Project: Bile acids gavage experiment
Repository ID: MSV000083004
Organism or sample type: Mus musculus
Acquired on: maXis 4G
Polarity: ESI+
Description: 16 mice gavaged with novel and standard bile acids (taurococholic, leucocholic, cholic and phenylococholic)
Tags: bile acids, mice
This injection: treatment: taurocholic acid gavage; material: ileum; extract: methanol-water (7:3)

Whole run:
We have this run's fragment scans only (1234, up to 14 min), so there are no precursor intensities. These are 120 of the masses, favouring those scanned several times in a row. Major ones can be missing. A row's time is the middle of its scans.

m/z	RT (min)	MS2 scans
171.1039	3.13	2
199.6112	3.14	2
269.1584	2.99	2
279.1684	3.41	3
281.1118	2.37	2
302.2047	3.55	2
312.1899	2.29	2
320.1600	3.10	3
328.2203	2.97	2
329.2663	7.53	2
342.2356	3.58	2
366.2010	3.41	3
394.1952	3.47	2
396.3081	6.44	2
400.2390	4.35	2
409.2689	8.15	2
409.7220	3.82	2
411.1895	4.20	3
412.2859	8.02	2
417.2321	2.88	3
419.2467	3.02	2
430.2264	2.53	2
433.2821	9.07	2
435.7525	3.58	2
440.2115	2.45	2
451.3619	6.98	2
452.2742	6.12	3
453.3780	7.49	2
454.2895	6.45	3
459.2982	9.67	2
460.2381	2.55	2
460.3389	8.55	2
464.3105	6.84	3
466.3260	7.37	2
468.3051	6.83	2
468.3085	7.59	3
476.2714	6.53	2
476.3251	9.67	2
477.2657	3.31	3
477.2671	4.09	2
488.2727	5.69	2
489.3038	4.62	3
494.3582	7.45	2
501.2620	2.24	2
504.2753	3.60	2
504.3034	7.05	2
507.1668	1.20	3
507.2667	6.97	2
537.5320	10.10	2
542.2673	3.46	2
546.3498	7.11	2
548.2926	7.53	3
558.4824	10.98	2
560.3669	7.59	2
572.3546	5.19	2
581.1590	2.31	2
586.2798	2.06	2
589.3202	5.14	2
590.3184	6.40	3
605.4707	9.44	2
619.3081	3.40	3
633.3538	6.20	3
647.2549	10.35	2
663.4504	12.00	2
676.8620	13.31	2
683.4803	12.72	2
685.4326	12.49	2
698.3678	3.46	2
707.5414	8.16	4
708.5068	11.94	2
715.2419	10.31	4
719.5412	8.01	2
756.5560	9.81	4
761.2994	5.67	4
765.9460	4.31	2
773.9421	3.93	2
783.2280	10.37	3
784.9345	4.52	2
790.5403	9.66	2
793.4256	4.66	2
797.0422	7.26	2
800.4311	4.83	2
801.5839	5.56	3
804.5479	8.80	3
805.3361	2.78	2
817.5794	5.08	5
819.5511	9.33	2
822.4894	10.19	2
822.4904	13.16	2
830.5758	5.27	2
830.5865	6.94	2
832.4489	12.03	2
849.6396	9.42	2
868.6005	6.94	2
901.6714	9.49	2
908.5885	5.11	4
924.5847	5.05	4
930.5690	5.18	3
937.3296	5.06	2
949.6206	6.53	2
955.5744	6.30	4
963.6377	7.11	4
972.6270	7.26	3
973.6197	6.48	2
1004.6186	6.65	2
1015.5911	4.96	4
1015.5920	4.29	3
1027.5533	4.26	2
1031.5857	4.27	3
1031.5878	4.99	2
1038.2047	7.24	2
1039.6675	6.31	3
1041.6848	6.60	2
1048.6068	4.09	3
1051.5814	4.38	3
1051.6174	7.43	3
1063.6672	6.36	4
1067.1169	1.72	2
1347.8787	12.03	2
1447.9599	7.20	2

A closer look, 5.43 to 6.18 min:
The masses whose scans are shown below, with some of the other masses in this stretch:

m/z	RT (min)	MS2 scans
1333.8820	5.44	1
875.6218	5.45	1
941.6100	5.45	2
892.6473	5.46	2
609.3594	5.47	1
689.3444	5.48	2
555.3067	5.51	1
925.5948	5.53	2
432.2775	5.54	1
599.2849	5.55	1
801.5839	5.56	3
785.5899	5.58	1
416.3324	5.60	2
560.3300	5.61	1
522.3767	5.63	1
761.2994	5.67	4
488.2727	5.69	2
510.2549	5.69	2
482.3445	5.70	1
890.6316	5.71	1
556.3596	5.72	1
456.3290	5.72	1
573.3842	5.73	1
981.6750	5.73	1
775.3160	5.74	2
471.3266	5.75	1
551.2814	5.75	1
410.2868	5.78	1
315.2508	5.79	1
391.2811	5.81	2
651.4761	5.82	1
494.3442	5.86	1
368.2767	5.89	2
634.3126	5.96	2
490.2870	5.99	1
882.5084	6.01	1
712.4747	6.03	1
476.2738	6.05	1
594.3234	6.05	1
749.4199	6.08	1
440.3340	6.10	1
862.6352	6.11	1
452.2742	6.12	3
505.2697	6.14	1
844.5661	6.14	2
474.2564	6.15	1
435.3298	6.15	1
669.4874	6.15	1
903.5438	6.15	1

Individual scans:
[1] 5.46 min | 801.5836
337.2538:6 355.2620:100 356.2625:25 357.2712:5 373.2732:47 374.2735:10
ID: Best ion formula, uncertain: C48H81O9+. This scan alone may not settle the call.

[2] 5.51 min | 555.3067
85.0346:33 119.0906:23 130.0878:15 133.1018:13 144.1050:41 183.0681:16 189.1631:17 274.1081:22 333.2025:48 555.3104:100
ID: Best ion formula, uncertain: C26H48N2NaO7S+. Another ion of the same compound would help confirm this. (p = 0.64).
Assigned peaks:
- 133.1018: C10H13+
- 183.0681: C12H9NO+•
- 274.1081: C15H16NO4+
- 333.2025: C15H29N2O6+
- 555.3104: C26H48N2NaO7S+ (precursor)

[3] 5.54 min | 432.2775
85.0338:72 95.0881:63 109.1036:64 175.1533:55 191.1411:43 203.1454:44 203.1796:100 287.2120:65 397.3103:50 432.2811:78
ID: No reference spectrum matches. No formula scored well.

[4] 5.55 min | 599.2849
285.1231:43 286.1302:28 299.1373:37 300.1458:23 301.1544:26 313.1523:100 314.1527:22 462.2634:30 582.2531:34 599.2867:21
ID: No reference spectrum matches. No formula scored well.

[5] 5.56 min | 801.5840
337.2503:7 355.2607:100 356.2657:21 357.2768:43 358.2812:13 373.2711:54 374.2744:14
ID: Best ion formula, uncertain: C48H81O9+. This scan alone may not settle the call.

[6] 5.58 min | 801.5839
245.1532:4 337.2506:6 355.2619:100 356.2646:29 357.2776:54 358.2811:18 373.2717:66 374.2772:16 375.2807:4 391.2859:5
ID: Best ion formula, uncertain: C48H81O9+. This scan alone may not settle the call.

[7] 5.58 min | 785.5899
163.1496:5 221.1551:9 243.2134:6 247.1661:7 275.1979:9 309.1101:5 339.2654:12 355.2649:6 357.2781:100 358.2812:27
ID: Best ion formula, uncertain: C48H81O8+.

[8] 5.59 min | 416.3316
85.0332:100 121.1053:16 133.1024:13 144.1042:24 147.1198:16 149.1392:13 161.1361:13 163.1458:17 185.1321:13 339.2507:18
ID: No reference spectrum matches. No formula scored well.

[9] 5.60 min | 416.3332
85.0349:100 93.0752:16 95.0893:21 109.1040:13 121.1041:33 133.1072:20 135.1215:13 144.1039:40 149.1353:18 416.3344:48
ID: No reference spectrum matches. No formula scored well.

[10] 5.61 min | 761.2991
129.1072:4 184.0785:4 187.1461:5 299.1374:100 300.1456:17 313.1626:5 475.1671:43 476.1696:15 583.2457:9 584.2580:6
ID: [M+H]+ of C39H44N4O12; a weak lead is Bilirubin glucuronide, C=CC1=C(C)C(=Cc2[nH]c(Cc3[nH]c(C=C4NC(=O)C(C)=C4C=C)c(C)c3CCC(=O)O)c(CCC(=O)OC3OC(C(=O)O)C(O)C(O)C3O)c2C)NC1=O or something close to it. (p = 0.52).
Assigned peaks:
- 300.1456: C14H22NO6+
- 313.1626: C11H25N2O8+
- 583.2457: C34H35N2O7+
- 584.2580: C37H34N3O4+
Structure candidates for C39H44N4O12 [M+H]+, most likely first:
- Bilirubin glucuronide, C=CC1=C(C)C(=Cc2[nH]c(Cc3[nH]c(C=C4NC(=O)C(C)=C4C=C)c(C)c3CCC(=O)O)c(CCC(=O)OC3OC(C(=O)O)C(O)C(O)C3O)c2C)NC1=O, p=0.23
- mono(glucosyluronic acid)bilirubin, C=CC1=C(C)C(=Cc2[nH]c(Cc3[nH]c(C=C4NC(=O)C(C)=C4C=C)c(C)c3CCC(=O)OC3OC(C(=O)O)C(O)C(O)C3O)c(CCC(=O)O)c2C)NC1=O, p=0.21
- C=CC1=C(C)C(=Cc2[nH]c(Cc3[nH]c(C=C4NC(=O)C(C)=C4C=C)c(C)c3CCC(=O)O)c(CCC(=O)OC3C(O)C(O)OC(C(=O)O)C3O)c2C)NC1=O, p=0.03
- C=CC1=C(C)C(=Cc2[nH]c(Cc3[nH]c(C=C4NC(=O)C(C)=C4C=C)c(C)c3CCC(=O)O)c(CCC(=O)OC3C(O)OC(C(=O)O)C(O)C3O)c2C)NC1=O, p=0.03
- not listed, p=0.50

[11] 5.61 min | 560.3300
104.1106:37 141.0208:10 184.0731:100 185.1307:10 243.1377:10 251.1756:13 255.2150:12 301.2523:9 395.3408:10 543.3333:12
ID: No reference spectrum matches. No formula scored well.

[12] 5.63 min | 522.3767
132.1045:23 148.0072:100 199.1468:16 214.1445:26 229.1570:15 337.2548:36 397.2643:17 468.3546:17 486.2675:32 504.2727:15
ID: Composition C30H52NO6+; not identified further. Much of the strong signal is not assigned to this ion.

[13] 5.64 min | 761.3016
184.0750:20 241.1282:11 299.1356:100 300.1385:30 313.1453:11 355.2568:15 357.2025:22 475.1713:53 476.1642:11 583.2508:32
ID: Best ion formula, uncertain: C39H45N4O12+. This scan alone may not settle the call. (p = 0.54).
Assigned peaks:
- 184.0750: C10H8N4+•
- 241.1282: C9H21O7+
- 357.2025: C17H29N2O6+
- 475.1713: C23H27N2O9+
- 583.2508: C27H39N2O12+
Structure candidates for C39H44N4O12 [M+H]+, most likely first:
- Bilirubin glucuronide, C=CC1=C(C)C(=Cc2[nH]c(Cc3[nH]c(C=C4NC(=O)C(C)=C4C=C)c(C)c3CCC(=O)O)c(CCC(=O)OC3OC(C(=O)O)C(O)C(O)C3O)c2C)NC1=O, p=0.07
- mono(glucosyluronic acid)bilirubin, C=CC1=C(C)C(=Cc2[nH]c(Cc3[nH]c(C=C4NC(=O)C(C)=C4C=C)c(C)c3CCC(=O)OC3OC(C(=O)O)C(O)C(O)C3O)c(CCC(=O)O)c2C)NC1=O, p=0.07
- not listed, p=0.86

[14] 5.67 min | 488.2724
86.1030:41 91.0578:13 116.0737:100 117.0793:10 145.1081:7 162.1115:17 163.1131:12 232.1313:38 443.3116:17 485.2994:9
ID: Best ion formula, uncertain: C26H38N3O6+. This scan alone may not settle the call. Much of the strong signal is not assigned to this ion.

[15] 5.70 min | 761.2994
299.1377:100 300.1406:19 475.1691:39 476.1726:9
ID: [M+H]+ of C39H44N4O12; a weak lead is Bilirubin glucuronide, C=CC1=C(C)C(=Cc2[nH]c(Cc3[nH]c(C=C4NC(=O)C(C)=C4C=C)c(C)c3CCC(=O)O)c(CCC(=O)OC3OC(C(=O)O)C(O)C(O)C3O)c2C)NC1=O or something close to it. (p = 0.53). Class: Tetrapyrroles and derivatives.
Assigned peaks:
- 299.1377: C14H21NO6+•
Structure candidates for C39H44N4O12 [M+H]+, most likely first:
- Bilirubin glucuronide, C=CC1=C(C)C(=Cc2[nH]c(Cc3[nH]c(C=C4NC(=O)C(C)=C4C=C)c(C)c3CCC(=O)O)c(CCC(=O)OC3OC(C(=O)O)C(O)C(O)C3O)c2C)NC1=O, p=0.23
- mono(glucosyluronic acid)bilirubin, C=CC1=C(C)C(=Cc2[nH]c(Cc3[nH]c(C=C4NC(=O)C(C)=C4C=C)c(C)c3CCC(=O)OC3OC(C(=O)O)C(O)C(O)C3O)c(CCC(=O)O)c2C)NC1=O, p=0.21
- C=CC1=C(C)C(=Cc2[nH]c(Cc3[nH]c(C=C4NC(=O)C(C)=C4C=C)c(C)c3CCC(=O)O)c(CCC(=O)OC3C(O)C(O)OC(C(=O)O)C3O)c2C)NC1=O, p=0.03
- C=CC1=C(C)C(=Cc2[nH]c(Cc3[nH]c(C=C4NC(=O)C(C)=C4C=C)c(C)c3CCC(=O)O)c(CCC(=O)OC3C(O)OC(C(=O)O)C(O)C3O)c2C)NC1=O, p=0.03
- not listed, p=0.50

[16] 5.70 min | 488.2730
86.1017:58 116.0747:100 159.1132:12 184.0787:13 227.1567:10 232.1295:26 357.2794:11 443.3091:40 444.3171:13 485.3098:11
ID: Best ion formula, uncertain: C26H38N3O6+. This scan alone may not settle the call. Much of the strong signal is not assigned to this ion.

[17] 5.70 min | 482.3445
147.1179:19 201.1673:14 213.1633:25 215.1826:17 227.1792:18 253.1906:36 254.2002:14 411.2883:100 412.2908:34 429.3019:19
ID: Best ion formula, uncertain: C27H48NO6+. The call may need more than this one scan. Much of the strong signal is not assigned to this ion.

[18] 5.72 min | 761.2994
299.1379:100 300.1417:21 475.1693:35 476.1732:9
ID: [M+H]+ of C39H44N4O12; a weak lead is Bilirubin glucuronide, C=CC1=C(C)C(=Cc2[nH]c(Cc3[nH]c(C=C4NC(=O)C(C)=C4C=C)c(C)c3CCC(=O)O)c(CCC(=O)OC3OC(C(=O)O)C(O)C(O)C3O)c2C)NC1=O or something close to it. (p = 0.53). Class: Tetrapyrroles and derivatives.
Assigned peaks:
- 299.1379: C14H21NO6+•
- 475.1693: C18H27N4O11+
Structure candidates for C39H44N4O12 [M+H]+, most likely first:
- Bilirubin glucuronide, C=CC1=C(C)C(=Cc2[nH]c(Cc3[nH]c(C=C4NC(=O)C(C)=C4C=C)c(C)c3CCC(=O)O)c(CCC(=O)OC3OC(C(=O)O)C(O)C(O)C3O)c2C)NC1=O, p=0.23
- mono(glucosyluronic acid)bilirubin, C=CC1=C(C)C(=Cc2[nH]c(Cc3[nH]c(C=C4NC(=O)C(C)=C4C=C)c(C)c3CCC(=O)OC3OC(C(=O)O)C(O)C(O)C3O)c(CCC(=O)O)c2C)NC1=O, p=0.21
- C=CC1=C(C)C(=Cc2[nH]c(Cc3[nH]c(C=C4NC(=O)C(C)=C4C=C)c(C)c3CCC(=O)O)c(CCC(=O)OC3C(O)C(O)OC(C(=O)O)C3O)c2C)NC1=O, p=0.03
- C=CC1=C(C)C(=Cc2[nH]c(Cc3[nH]c(C=C4NC(=O)C(C)=C4C=C)c(C)c3CCC(=O)O)c(CCC(=O)OC3C(O)OC(C(=O)O)C(O)C3O)c2C)NC1=O, p=0.03
- not listed, p=0.50

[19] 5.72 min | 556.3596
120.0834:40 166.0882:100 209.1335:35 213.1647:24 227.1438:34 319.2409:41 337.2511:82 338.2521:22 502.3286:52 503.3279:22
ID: Best ion formula, uncertain: C33H50NO6+. Another ion of the same compound would help confirm this.

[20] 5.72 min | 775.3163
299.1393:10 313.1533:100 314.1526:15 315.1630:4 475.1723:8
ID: C40H47N4O12+; most likely C40H46N4O12 as [M+H]+. No structure assigned. (p = 0.93). Class: Tetrapyrroles and derivatives.
Assigned peaks:
- 299.1393: C17H19N2O3+
- 313.1533: C15H23NO6+•
- 475.1723: C23H27N2O9+

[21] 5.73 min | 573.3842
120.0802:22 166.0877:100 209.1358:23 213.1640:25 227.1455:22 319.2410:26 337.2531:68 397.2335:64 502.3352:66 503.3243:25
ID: Likely Phe-CA, CC(CCC(=O)NC(Cc1ccccc1)C(=O)O)C1CCC2C3C(O)CC4CC(O)CCC4(C)C3CC(O)C12C or a close isomer (C33H49NO6, [M+NH4]+). (p = 0.76). Class: Steroids and steroid derivatives.
Assigned peaks:
- 166.0877: C9H12NO2+
- 213.1640: C16H21+
- 337.2531: C24H33O+
- 397.2335: C20H33N2O6+
- 502.3352: C33H44NO3+
- 503.3243: C29H45NO6+•
Structure candidates for C33H49NO6 [M+NH4]+, most likely first:
- Phe-CA, CC(CCC(=O)NC(Cc1ccccc1)C(=O)O)C1CCC2C3C(O)CC4CC(O)CCC4(C)C3CC(O)C12C, p=0.47
- COC(=O)C(NC(=O)CCC(C)C1CCC2C3C(O)CC4CC(O)CCC4(C)C3CC(O)C12C)c1ccccc1, p=0.09
- CCOC(=O)c1cccc(NC(=O)CCC(C)C2CCC3C4C(O)CC5CC(O)CCC5(C)C4CC(O)C23C)c1, p=0.04
- CCOC(=O)c1ccc(NC(=O)CCC(C)C2CCC3C4C(O)CC5CC(O)CCC5(C)C4CC(O)C23C)cc1, p=0.04
- not listed, p=0.36

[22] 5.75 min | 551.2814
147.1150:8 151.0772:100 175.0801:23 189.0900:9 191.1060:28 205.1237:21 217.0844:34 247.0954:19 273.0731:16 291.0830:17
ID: Best ion formula, uncertain: C29H43O10+. Another ion of the same compound would help confirm this.

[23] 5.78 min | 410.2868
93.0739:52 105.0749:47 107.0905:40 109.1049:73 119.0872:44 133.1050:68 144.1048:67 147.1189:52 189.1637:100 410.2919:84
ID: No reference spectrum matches. No formula scored well.

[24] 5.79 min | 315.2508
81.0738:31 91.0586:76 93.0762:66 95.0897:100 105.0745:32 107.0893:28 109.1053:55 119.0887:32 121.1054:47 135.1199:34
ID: C18H35O4+; most likely C18H34O4 as [M+H]+. No structure assigned. Much of the strong signal is not assigned to this ion.

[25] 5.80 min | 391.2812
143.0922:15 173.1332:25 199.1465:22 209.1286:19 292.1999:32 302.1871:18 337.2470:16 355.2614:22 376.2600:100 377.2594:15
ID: Composition C24H39O4+; not identified further. This scan alone may not settle the call.

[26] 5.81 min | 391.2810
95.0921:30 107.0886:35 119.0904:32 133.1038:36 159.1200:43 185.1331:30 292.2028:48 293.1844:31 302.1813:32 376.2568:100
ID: Composition C24H39O4+; not identified further. Much of the strong signal is not assigned to this ion.

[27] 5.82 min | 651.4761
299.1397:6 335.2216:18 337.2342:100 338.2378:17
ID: Appears at about the same time as scan 24, and together they fit one molecule, C18H34O4, as [M+H]+ there and [2M+Na]+ here. The ion is then C36H68NaO8+.

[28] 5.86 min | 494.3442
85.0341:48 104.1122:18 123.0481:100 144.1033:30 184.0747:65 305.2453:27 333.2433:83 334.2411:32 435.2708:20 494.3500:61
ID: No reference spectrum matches. No formula scored well.

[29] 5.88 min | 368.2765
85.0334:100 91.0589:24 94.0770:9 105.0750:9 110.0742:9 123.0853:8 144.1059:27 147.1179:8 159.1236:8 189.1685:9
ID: Composition C21H38NO4+; not identified further. Much of the strong signal is not assigned to this ion.

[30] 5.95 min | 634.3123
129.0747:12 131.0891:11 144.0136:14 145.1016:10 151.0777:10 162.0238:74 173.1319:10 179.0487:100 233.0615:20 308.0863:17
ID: Best ion formula, uncertain: C32H48N3O8S+. (p = 0.69). Class: Carboxylic acids and derivatives.
Assigned peaks:
- 129.0747: C7H13S+
- 131.0891: C7H15S+
- 145.1016: C11H13+
- 179.0487: C5H11N2O3S+
- 233.0615: C16H9O2+
- 308.0863: C17H14N3OS+

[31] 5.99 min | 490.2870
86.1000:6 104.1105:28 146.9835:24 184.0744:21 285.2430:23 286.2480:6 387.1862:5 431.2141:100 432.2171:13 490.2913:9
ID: Composition C22H46NNaO7P+; not identified further. This scan alone may not settle the call.

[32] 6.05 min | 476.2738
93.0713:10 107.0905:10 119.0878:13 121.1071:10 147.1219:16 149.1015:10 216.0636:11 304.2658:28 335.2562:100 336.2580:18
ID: Composition C23H43NO7P+; not identified further.

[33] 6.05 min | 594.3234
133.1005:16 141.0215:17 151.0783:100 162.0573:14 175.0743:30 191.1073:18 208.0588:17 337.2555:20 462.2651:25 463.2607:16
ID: Best ion formula, uncertain: C31H48NO10+.

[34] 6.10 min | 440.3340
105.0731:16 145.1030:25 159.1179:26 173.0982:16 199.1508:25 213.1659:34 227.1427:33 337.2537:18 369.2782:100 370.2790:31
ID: Composition C25H46NO5+; not identified further. This scan alone may not settle the call.

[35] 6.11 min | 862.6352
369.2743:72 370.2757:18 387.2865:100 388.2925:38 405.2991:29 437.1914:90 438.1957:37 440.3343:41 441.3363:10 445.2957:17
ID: Best ion formula, uncertain: C50H88NO10+. Another ion of the same compound would help confirm this.

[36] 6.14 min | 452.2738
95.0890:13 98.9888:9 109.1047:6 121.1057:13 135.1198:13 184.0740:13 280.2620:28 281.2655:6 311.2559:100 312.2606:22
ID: Composition C21H43NO7P+; not identified further. This scan alone may not settle the call.

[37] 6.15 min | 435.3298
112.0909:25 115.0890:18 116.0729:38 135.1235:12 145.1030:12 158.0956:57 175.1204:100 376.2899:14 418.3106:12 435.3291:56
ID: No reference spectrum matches. No formula scored well.

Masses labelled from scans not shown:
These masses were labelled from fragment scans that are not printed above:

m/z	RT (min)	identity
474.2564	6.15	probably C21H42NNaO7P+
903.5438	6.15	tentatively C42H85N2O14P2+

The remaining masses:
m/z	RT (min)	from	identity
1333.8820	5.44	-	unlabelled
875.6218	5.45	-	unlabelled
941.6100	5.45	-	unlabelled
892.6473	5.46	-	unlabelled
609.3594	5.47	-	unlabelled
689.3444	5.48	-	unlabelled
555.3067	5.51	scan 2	tentatively C26H48N2NaO7S+
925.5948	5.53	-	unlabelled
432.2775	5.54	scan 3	unlabelled
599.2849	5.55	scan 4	unlabelled
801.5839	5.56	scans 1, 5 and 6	tentatively C48H81O9+
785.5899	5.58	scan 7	tentatively C48H81O8+
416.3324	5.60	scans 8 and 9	unlabelled
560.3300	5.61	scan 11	unlabelled
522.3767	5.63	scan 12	probably C30H52NO6+ (the spectrum may be mixed)
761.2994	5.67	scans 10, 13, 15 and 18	tentatively Bilirubin glucuronide or an isomer, C39H44N4O12 [M+H]+
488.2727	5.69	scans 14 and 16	tentatively C26H38N3O6+ (the spectrum may be mixed)
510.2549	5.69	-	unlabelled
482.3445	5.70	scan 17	tentatively C27H48NO6+ (the spectrum may be mixed)
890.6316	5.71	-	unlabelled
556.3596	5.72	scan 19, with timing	probably [M+H]+ of the molecule that gives 573.3842 (likely Phe-CA or an isomer)
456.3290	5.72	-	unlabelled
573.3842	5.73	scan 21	likely Phe-CA or an isomer, C33H49NO6 [M+NH4]+
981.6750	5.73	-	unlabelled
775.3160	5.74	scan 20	probably C40H46N4O12 [M+H]+
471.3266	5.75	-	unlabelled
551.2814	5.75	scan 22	tentatively C29H43O10+
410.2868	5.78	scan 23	unlabelled
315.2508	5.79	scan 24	probably C18H34O4 [M+H]+ (the spectrum may be mixed)
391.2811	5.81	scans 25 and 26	probably C24H39O4+
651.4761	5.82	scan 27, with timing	probably [2M+Na]+ of the molecule that gives 315.2508 (C18H34O4)
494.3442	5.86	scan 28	unlabelled
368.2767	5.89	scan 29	probably C21H38NO4+ (the spectrum may be mixed)
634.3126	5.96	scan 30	tentatively C32H48N3O8S+
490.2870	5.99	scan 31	probably C22H46NNaO7P+
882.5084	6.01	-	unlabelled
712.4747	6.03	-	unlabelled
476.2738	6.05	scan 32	probably C23H43NO7P+
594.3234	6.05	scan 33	tentatively C31H48NO10+
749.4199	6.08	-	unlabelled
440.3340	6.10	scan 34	probably C25H46NO5+
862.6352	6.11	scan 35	tentatively C50H88NO10+
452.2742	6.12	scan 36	probably C21H43NO7P+
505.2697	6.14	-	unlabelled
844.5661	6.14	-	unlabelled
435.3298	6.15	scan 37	unlabelled
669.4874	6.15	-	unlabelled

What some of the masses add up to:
- At 5.73 min, 2 masses probably come from one molecule, likely Phe-CA or an isomer (C33H49NO6): 573.3842 [M+NH4]+ and 556.3596 [M+H]+.
- At 5.79 min, 2 masses probably come from one molecule, C18H34O4: 315.2508 [M+H]+ and 651.4761 [2M+Na]+.